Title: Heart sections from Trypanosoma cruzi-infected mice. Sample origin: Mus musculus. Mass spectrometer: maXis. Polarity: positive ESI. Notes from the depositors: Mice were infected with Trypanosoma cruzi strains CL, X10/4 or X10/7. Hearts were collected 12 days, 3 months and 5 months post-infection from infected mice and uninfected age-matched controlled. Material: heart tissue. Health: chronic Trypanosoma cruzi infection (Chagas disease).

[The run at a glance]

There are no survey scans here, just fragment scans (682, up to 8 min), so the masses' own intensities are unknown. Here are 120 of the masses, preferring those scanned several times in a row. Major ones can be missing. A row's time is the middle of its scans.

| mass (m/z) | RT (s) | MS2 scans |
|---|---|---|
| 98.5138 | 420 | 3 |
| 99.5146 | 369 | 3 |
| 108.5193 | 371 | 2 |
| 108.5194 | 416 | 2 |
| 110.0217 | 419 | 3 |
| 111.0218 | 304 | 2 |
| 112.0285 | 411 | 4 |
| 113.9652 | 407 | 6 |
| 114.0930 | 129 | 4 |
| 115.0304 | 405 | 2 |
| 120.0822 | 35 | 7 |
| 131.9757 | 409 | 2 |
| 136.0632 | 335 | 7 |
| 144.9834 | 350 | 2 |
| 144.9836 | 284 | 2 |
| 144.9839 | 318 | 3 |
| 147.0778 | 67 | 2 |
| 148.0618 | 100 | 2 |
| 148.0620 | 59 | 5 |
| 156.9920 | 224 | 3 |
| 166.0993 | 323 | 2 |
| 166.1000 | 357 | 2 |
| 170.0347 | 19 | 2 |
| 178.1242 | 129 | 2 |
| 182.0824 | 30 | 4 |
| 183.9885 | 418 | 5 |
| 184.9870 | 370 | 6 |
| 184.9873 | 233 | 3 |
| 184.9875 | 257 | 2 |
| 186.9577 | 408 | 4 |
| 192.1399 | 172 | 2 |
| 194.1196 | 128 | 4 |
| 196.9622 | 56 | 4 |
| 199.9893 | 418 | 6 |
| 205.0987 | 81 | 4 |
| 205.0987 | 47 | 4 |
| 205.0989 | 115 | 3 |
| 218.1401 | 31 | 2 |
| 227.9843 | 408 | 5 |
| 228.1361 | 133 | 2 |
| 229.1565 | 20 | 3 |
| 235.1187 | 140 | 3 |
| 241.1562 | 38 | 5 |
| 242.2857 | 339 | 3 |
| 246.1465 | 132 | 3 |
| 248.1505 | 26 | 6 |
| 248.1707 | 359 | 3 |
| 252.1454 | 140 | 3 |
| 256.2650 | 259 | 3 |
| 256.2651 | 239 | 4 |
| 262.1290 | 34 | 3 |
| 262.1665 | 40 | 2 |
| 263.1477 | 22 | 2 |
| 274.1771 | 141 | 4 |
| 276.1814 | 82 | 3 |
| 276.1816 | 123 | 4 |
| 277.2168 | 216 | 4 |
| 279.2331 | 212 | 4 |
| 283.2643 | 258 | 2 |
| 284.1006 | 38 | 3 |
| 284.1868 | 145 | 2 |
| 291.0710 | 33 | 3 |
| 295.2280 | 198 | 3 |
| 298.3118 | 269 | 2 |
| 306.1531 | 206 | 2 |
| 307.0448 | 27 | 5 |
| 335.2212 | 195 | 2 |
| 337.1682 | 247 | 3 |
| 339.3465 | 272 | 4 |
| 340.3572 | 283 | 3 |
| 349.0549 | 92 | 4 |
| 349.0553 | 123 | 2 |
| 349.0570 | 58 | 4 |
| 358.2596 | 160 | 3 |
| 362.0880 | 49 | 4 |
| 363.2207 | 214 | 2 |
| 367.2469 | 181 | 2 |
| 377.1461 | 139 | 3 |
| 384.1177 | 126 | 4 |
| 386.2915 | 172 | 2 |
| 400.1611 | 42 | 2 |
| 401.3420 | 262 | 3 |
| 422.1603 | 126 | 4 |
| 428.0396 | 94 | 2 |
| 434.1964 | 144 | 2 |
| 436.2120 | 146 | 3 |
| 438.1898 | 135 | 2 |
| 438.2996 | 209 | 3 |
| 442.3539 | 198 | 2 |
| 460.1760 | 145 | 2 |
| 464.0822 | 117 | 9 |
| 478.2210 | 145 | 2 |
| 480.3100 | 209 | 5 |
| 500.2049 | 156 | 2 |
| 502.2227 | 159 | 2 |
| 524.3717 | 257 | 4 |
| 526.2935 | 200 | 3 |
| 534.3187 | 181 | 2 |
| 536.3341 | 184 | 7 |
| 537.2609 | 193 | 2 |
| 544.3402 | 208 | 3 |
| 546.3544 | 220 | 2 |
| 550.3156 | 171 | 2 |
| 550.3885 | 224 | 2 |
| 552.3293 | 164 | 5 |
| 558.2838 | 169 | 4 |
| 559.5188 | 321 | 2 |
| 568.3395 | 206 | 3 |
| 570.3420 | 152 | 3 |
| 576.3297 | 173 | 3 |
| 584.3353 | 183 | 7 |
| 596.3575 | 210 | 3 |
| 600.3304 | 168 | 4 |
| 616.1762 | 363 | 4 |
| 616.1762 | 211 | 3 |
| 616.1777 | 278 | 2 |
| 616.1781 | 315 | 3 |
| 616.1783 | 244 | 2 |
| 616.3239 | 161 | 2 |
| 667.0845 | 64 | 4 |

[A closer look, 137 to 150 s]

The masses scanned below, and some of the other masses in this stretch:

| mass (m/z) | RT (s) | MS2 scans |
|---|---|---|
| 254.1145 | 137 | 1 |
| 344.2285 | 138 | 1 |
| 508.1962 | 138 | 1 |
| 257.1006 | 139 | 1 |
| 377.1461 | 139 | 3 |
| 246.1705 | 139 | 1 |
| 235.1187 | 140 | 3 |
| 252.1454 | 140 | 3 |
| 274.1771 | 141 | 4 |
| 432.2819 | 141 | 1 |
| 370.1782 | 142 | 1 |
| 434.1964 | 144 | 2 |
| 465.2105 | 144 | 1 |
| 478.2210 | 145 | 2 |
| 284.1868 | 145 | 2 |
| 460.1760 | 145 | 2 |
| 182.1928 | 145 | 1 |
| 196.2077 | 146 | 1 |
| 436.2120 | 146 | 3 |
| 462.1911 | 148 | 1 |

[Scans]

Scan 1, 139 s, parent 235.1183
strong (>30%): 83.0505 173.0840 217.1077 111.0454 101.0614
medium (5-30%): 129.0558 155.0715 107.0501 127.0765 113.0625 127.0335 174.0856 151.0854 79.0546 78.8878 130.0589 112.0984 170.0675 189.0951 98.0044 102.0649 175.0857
Tentatively bis(2-hydroxyethyl) hexanedioate, O=C(CCCCC(=O)OCCO)OCCO (C10H18O6, [M+H]+).
Candidates for C10H18O6 [M+H]+, with the chance of each:
0.67 bis(2-hydroxyethyl) hexanedioate, O=C(CCCCC(=O)OCCO)OCCO
0.33 not listed
Peaks:
217.1077 = C10H17O5+
155.0715 = C8H11O3+
129.0558 = C6H9O3+
127.0765 = C7H11O2+
111.0454 = C6H7O2+
107.0501 = C7H7O+
101.0614 = C5H9O2+
83.0505 = C5H7O+
79.0546 = C6H7+

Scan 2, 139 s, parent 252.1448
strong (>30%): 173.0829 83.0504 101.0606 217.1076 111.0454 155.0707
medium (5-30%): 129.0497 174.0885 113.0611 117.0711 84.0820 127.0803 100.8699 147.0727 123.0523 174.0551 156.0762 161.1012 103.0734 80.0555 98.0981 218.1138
Comes out with scan 1, and together they fit one molecule, C10H18O6, as [M+H]+ there and [M+NH4]+ here. Without that clue: Tentatively 6-[2-(2-hydroxyethoxy)ethoxy]-6-oxohexanoic acid, O=C(O)CCCCC(=O)OCCOCCO (C10H18O6, [M+NH4]+).
Candidates for C10H18O6 [M+NH4]+, with the chance of each:
0.59 6-[2-(2-hydroxyethoxy)ethoxy]-6-oxohexanoic acid, O=C(O)CCCCC(=O)OCCOCCO
0.15 bis(2-hydroxyethyl) hexanedioate, O=C(CCCCC(=O)OCCO)OCCO
0.26 not listed
Peaks:
217.1076 = C10H17O5+
173.0829 = C8H13O4+
155.0707 = C8H11O3+
117.0711 = C9H9+
113.0611 = C6H9O2+
111.0454 = C6H7O2+
101.0606 = C5H9O2+
83.0504 = C5H7O+

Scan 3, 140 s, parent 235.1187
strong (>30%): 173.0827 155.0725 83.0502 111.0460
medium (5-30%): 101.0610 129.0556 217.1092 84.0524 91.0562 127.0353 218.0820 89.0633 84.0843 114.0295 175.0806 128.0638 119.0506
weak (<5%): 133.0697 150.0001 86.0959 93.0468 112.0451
Tentatively 6-[2-(2-hydroxyethoxy)ethoxy]-6-oxohexanoic acid, O=C(O)CCCCC(=O)OCCOCCO or a related isomer (C10H18O6, [M+H]+).
Candidates for C10H18O6 [M+H]+, with the chance of each:
0.42 6-[2-(2-hydroxyethoxy)ethoxy]-6-oxohexanoic acid, O=C(O)CCCCC(=O)OCCOCCO
0.18 bis(2-hydroxyethyl) hexanedioate, O=C(CCCCC(=O)OCCO)OCCO
0.40 not listed
Peaks:
217.1092 = C10H17O5+
173.0827 = C8H13O4+
129.0556 = C6H9O3+
119.0506 = C8H7O+
111.0460 = C6H7O2+
101.0610 = C5H9O2+
91.0562 = C7H7+
83.0502 = C5H7O+

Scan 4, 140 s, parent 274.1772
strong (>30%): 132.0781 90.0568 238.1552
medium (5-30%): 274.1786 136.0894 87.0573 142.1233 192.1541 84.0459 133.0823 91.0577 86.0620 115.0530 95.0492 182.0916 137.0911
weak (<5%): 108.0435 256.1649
C12H24N3O4+; most likely C12H23N3O4 as [M+H]+. No structure assigned. Likely class: Carboxylic acids and derivatives.
Peaks:
274.1786 = precursor
256.1649 = C12H22N3O3+
238.1552 = C12H20N3O2+
142.1233 = C8H16NO+
115.0530 = C9H7+
108.0435 = C6H6NO+
95.0492 = C6H7O+
90.0568 = C3H8NO2+
86.0620 = C4H8NO+
84.0459 = C4H6NO+

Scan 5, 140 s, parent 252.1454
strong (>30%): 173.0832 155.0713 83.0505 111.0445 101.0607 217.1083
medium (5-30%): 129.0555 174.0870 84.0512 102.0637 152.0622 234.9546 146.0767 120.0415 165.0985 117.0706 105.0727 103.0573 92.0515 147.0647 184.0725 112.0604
Appears at about the same time as scan 1, and the two masses fit one molecule, C10H18O6, as [M+H]+ there and [M+NH4]+ here. The ion is then C10H22NO6+.
Peaks:
217.1083 = C10H17O5+
155.0713 = C8H11O3+
147.0647 = C6H11O4+
129.0555 = C6H9O3+
117.0706 = C9H9+
111.0445 = C6H7O2+
101.0607 = C5H9O2+
83.0505 = C5H7O+

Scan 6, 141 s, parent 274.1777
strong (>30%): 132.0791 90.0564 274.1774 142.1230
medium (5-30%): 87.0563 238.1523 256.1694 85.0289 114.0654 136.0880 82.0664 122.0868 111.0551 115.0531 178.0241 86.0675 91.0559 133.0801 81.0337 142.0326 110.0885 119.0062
Best ion formula, uncertain: C12H24N3O4+. Likely class: Carboxylic acids and derivatives.
Peaks:
274.1774 = precursor
142.1230 = C8H16NO+
136.0880 = C7H10N3+
115.0531 = C9H7+
114.0654 = C4H8N3O+
111.0551 = C5H7N2O+
91.0559 = C7H7+
90.0564 = C3H8NO2+
87.0563 = C3H7N2O+
85.0289 = C4H5O2+
82.0664 = C5H8N+
81.0337 = C5H5O+

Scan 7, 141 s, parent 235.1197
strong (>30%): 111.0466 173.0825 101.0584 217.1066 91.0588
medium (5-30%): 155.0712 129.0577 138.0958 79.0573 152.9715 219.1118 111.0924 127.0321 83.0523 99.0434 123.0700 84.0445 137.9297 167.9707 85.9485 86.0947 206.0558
Best ion formula, uncertain: C11H15N4O2+. Some main peaks are unassigned, so the spectrum may be mixed.

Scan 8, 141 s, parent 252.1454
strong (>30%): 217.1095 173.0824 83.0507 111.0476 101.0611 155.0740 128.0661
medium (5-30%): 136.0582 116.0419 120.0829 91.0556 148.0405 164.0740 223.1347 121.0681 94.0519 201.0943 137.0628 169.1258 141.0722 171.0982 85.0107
Appears at about the same time as scan 1, and the two masses fit one molecule, C10H18O6, as [M+H]+ there and [M+NH4]+ here. That would make the ion C10H22NO6+.

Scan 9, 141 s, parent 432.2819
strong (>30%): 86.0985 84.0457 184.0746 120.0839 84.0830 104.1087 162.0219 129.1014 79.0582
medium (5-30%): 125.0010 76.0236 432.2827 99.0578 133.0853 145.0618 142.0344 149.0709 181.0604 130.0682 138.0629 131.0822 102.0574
Low-mass fragments fit 104.1087 C5H14NO+, 84.0457 C4H6NO+. Formula: undetermined. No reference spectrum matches.

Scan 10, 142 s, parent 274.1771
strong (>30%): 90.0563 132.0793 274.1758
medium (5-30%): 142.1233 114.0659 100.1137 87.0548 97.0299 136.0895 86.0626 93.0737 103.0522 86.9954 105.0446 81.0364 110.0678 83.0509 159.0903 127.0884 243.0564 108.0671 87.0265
Best ion formula, uncertain: C12H24N3O4+. Likely class: Carboxylic acids and derivatives. A better scan would help confirm this.
Peaks:
274.1758 = precursor
159.0903 = C10H11N2+
142.1233 = C8H16NO+
132.0793 = C9H10N+
127.0884 = C6H11N2O+
114.0659 = C4H8N3O+
108.0671 = C3H10NO3+
105.0446 = C6H5N2+
103.0522 = C3H7N2O2+
100.1137 = C6H14N+
97.0299 = C5H5O2+
90.0563 = C3H8NO2+
87.0548 = C3H7N2O+
83.0509 = C5H7O+

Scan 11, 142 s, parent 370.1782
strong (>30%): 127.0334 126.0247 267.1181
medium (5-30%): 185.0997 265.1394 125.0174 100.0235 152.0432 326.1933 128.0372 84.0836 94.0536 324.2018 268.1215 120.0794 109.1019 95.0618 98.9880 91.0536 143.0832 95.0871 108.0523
Low-mass fragments fit 109.1019 C8H13+, 95.0871 C7H11+, 95.0618 C5H7N2+. Formula: undetermined. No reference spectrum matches.

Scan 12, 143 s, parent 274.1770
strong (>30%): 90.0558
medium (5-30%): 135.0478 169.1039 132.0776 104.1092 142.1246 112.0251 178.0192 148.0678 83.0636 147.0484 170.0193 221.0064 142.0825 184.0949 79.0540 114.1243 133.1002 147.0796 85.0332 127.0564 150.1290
Best ion formula, uncertain: C12H24N3O4+. A better scan would help confirm this.

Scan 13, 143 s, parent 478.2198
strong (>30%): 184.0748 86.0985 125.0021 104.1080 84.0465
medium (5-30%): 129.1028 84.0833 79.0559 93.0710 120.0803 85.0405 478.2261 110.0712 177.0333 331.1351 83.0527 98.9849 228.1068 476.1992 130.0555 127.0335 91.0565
Low-mass fragments fit 104.1080 C5H14NO+, 93.0710 C7H9+, 85.0405 C3H5N2O+, 79.0559 C6H7+. Formula: undetermined. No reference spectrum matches.

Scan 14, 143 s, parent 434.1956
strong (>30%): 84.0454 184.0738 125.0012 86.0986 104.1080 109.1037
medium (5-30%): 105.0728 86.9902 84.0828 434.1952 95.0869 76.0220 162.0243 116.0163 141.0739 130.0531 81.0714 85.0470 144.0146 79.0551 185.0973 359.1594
Mass differences fit C2H5NO2 to 359.1594. Low-mass fragments fit 104.1080 C5H14NO+, 95.0869 C7H11+, 84.0454 C4H6NO+, 81.0714 C6H9+, 79.0551 C6H7+. Formula: undetermined. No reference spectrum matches.

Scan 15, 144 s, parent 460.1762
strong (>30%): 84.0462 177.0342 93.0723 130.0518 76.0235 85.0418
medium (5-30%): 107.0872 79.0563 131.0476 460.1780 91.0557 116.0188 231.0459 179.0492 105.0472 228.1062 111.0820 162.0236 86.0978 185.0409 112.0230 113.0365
Best ion formula, uncertain: C19H30N3O8S+.
Candidates for C19H29N3O8S [M+H]+, with the chance of each:
0.10 CCC=CC=CC(CC(=O)O)SCC(NC(=O)CCC(N)C(=O)O)C(=O)NCC(=O)O (in silico)
0.90 not listed
Peaks:
460.1780 = precursor
162.0236 = C5H8NO3S+
130.0518 = C5H8NO3+
113.0365 = C4H5N2O2+
111.0820 = C7H11O+
107.0872 = C8H11+
105.0472 = C3H9N2S+
91.0557 = C7H7+
86.0978 = C5H12N+
84.0462 = C4H6NO+
76.0235 = C2H6NS+

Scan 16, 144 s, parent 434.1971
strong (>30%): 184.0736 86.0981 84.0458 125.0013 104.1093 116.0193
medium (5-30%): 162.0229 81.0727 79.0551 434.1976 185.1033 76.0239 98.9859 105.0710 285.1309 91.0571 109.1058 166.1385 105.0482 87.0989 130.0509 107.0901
Low-mass fragments fit 86.0981 C5H12N+, 84.0458 C4H6NO+, 79.0551 C6H7+. Formula: undetermined. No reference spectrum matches.

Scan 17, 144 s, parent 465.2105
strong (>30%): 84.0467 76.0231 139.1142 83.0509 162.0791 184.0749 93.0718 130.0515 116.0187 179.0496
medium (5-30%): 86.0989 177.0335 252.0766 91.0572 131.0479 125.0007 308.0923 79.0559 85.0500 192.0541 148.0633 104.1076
Low-mass fragments fit 104.1076 C5H14NO+, 93.0718 C7H9+, 83.0509 C5H7O+, 79.0559 C6H7+. Formula: undetermined. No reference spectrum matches.

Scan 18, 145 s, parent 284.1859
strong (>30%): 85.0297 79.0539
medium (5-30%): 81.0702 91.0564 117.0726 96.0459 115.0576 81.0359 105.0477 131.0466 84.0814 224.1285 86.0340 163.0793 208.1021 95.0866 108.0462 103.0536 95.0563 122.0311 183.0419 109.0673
Best ion formula, uncertain: C15H26NO4+.
Peaks:
224.1285 = C12H18NO3+
108.0462 = C6H6NO+
103.0536 = C8H7+
96.0459 = C5H6NO+
95.0866 = C7H11+
85.0297 = C4H5O2+
84.0814 = C5H10N+
81.0702 = C6H9+
79.0539 = C6H7+

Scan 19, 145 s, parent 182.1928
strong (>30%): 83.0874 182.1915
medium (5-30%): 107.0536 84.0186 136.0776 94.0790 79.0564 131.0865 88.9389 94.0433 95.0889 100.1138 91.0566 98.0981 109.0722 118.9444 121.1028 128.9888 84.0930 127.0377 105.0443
The ion is C12H24N+. A better scan would help confirm this.

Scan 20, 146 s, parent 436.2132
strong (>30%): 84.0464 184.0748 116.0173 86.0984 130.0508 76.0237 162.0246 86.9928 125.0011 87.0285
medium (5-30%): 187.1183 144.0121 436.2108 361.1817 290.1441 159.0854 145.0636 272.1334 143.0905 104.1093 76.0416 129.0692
Mass differences fit C2H5NO2 to 361.1817. Low-mass fragments fit 86.0984 C5H12N+. Formula: undetermined. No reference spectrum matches.

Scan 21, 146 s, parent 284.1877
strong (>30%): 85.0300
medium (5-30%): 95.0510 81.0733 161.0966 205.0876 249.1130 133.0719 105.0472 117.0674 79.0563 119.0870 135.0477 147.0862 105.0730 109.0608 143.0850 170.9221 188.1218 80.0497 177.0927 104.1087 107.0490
Best ion formula, uncertain: C15H26NO4+.

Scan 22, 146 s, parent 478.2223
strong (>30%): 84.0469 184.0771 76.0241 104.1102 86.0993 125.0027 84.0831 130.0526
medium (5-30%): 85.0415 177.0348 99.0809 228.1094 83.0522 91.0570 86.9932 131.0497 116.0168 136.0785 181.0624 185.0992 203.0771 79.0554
Low-mass fragments fit 85.0415 C3H5N2O+, 79.0554 C6H7+. Formula: undetermined. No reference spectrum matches.

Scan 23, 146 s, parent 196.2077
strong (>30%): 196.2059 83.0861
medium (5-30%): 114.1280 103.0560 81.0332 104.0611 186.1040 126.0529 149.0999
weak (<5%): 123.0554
Tentatively N,N-Dicyclohexylmethylamine, CN(C1CCCCC1)C1CCCCC1 (C13H25N, [M+H]+).
Candidates for C13H25N [M+H]+, with the chance of each:
0.64 N,N-Dicyclohexylmethylamine, CN(C1CCCCC1)C1CCCCC1
0.36 not listed
Peaks:
196.2059 = precursor
114.1280 = C7H16N+
83.0861 = C6H11+

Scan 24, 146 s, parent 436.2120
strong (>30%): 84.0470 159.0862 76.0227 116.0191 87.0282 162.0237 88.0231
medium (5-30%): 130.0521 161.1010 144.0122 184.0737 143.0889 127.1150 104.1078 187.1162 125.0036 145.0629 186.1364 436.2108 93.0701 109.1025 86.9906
C18H34N3O7S+; most likely C18H33N3O7S as [M+H]+. No structure assigned.
Candidates for C18H33N3O7S [M+H]+, with the chance of each:
0.06 NC(CCC(=O)NC(CSCCCCCCCCO)C(=O)NCC(=O)O)C(=O)O (in silico)
0.05 CCCCCC(CCO)SCC(NC(=O)CCC(N)C(=O)O)C(=O)NCC(=O)O (in silico)
0.03 Glutamyl-S-(C8H17O)-cysteinylglycine, CCCCCCCC(O)SCC(NC(=O)CCC(N)C(=O)O)C(=O)NCC(=O)O
0.86 not listed
Peaks:
436.2108 = precursor
187.1162 = C10H19OS+
162.0237 = C5H8NO3S+
161.1010 = C8H17OS+
143.0889 = C8H15S+
109.1025 = C8H13+
104.1078 = C5H14NO+
93.0701 = C7H9+
88.0231 = C3H6NS+
87.0282 = C4H7S+
86.9906 = C3H3OS+
76.0227 = C2H6NS+

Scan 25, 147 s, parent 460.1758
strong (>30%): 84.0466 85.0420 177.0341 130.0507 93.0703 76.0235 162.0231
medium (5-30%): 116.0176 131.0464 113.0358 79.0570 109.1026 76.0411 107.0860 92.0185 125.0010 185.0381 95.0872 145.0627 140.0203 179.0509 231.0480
Best ion formula, uncertain: C19H30N3O8S+.
Candidates for C19H29N3O8S [M+H]+, with the chance of each:
0.10 CCC=CC=CC(CC(=O)O)SCC(NC(=O)CCC(N)C(=O)O)C(=O)NCC(=O)O (in silico)
0.90 not listed
Peaks:
162.0231 = C5H8NO3S+
145.0627 = C5H9N2O3+
140.0203 = C2H6NO6+
131.0464 = C4H7N2O3+
130.0507 = C5H8NO3+
116.0176 = C4H6NOS+
113.0358 = C4H5N2O2+
109.1026 = C8H13+
107.0860 = C8H11+
95.0872 = C7H11+
93.0703 = C7H9+
76.0411 = C2H6NO2+
76.0235 = C2H6NS+

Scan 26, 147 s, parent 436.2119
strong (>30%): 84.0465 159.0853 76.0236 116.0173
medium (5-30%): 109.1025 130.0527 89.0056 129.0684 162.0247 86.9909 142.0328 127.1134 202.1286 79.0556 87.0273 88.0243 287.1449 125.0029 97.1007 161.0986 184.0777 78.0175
C18H34N3O7S+; most likely C18H33N3O7S as [M+H]+. No structure assigned.
Candidates for C18H33N3O7S [M+H]+, with the chance of each:
0.06 NC(CCC(=O)NC(CSCCCCCCCCO)C(=O)NCC(=O)O)C(=O)O (in silico)
0.05 CCCCCC(CCO)SCC(NC(=O)CCC(N)C(=O)O)C(=O)NCC(=O)O (in silico)
0.03 Glutamyl-S-(C8H17O)-cysteinylglycine, CCCCCCCC(O)SCC(NC(=O)CCC(N)C(=O)O)C(=O)NCC(=O)O
0.86 not listed
Peaks:
202.1286 = C10H20NOS+
161.0986 = C8H17OS+
159.0853 = C8H15OS+
142.0328 = C6H8NOS+
129.0684 = C10H9+
127.1134 = C8H15O+
116.0173 = C4H6NOS+
109.1025 = C8H13+
97.1007 = C7H13+
89.0056 = C3H5OS+
87.0273 = C4H7S+
86.9909 = C3H3OS+
79.0556 = C6H7+
78.0175 = CH4NO3+

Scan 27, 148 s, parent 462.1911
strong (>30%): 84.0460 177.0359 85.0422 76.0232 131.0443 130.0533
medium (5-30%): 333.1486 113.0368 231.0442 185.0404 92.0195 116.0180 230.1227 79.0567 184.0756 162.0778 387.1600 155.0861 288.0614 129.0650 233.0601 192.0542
C19H32N3O8S+; most likely C19H31N3O8S as [M+H]+. No structure assigned. Likely class: Carboxylic acids and derivatives.
Candidates for C19H31N3O8S [M+H]+, with the chance of each:
0.08 CCCCCC1OC(=O)CC1SCC(NC(=O)CCC(N)C(=O)O)C(=O)NCC(=O)O (in silico)
0.03 CCCCC=CC(CC(=O)O)SCC(NC(=O)CCC(N)C(=O)O)C(=O)NCC(=O)O (in silico)
0.89 not listed
Peaks:
387.1600 = C17H27N2O6S+
333.1486 = C14H25N2O5S+
230.1227 = C11H20NO2S+
177.0359 = C10H9OS+
162.0778 = C6H12NO4+
155.0861 = C12H11+
131.0443 = C4H7N2O3+
129.0650 = C5H9N2O2+
116.0180 = C4H6NOS+
113.0368 = C9H5+
84.0460 = C4H6NO+
76.0232 = C2H6NS+

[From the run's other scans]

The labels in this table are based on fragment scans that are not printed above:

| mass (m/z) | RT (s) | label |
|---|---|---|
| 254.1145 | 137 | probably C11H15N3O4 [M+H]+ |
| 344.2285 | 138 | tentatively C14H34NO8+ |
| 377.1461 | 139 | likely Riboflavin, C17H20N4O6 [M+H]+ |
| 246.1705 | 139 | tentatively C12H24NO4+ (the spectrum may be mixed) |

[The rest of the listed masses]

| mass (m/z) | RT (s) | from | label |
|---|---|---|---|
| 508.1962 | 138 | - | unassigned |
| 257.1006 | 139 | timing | probably [M+Na]+ of the molecule that gives 235.1187 (tentatively bis(2-hydroxyethyl) hexanedioate), usually a lab contaminant |
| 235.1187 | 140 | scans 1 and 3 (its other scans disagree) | tentatively bis(2-hydroxyethyl) hexanedioate, C10H18O6 [M+H]+, usually a lab contaminant |
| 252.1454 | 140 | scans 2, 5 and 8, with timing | tentatively 6-[2-(2-hydroxyethoxy)ethoxy]-6-oxohexanoic acid, C10H18O6 [M+NH4]+, usually a lab contaminant, though it may just be [M+NH4]+ of the molecule that gives 235.1187 (tentatively bis(2-hydroxyethyl) hexanedioate), usually a lab contaminant |
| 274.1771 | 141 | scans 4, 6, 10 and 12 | probably C12H23N3O4 [M+H]+ |
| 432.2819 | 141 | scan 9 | unassigned |
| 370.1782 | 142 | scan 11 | unassigned |
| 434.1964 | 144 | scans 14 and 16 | unassigned |
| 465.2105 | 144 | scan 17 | unassigned |
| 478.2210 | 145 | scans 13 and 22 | unassigned |
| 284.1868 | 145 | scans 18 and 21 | tentatively C15H26NO4+ |
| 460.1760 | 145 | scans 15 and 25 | tentatively C19H30N3O8S+ |
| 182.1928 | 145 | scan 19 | probably C12H24N+ |
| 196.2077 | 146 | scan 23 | tentatively N,N-Dicyclohexylmethylamine, C13H25N [M+H]+, usually a lab contaminant |
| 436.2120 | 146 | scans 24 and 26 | probably C18H33N3O7S [M+H]+ |
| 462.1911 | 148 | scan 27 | probably C19H31N3O8S [M+H]+ |

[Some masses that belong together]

- At 140 s, 2 masses probably come from one molecule, tentatively bis(2-hydroxyethyl) hexanedioate (C10H18O6), usually a lab contaminant: 235.1187 [M+H]+ and 257.1006 [M+Na]+.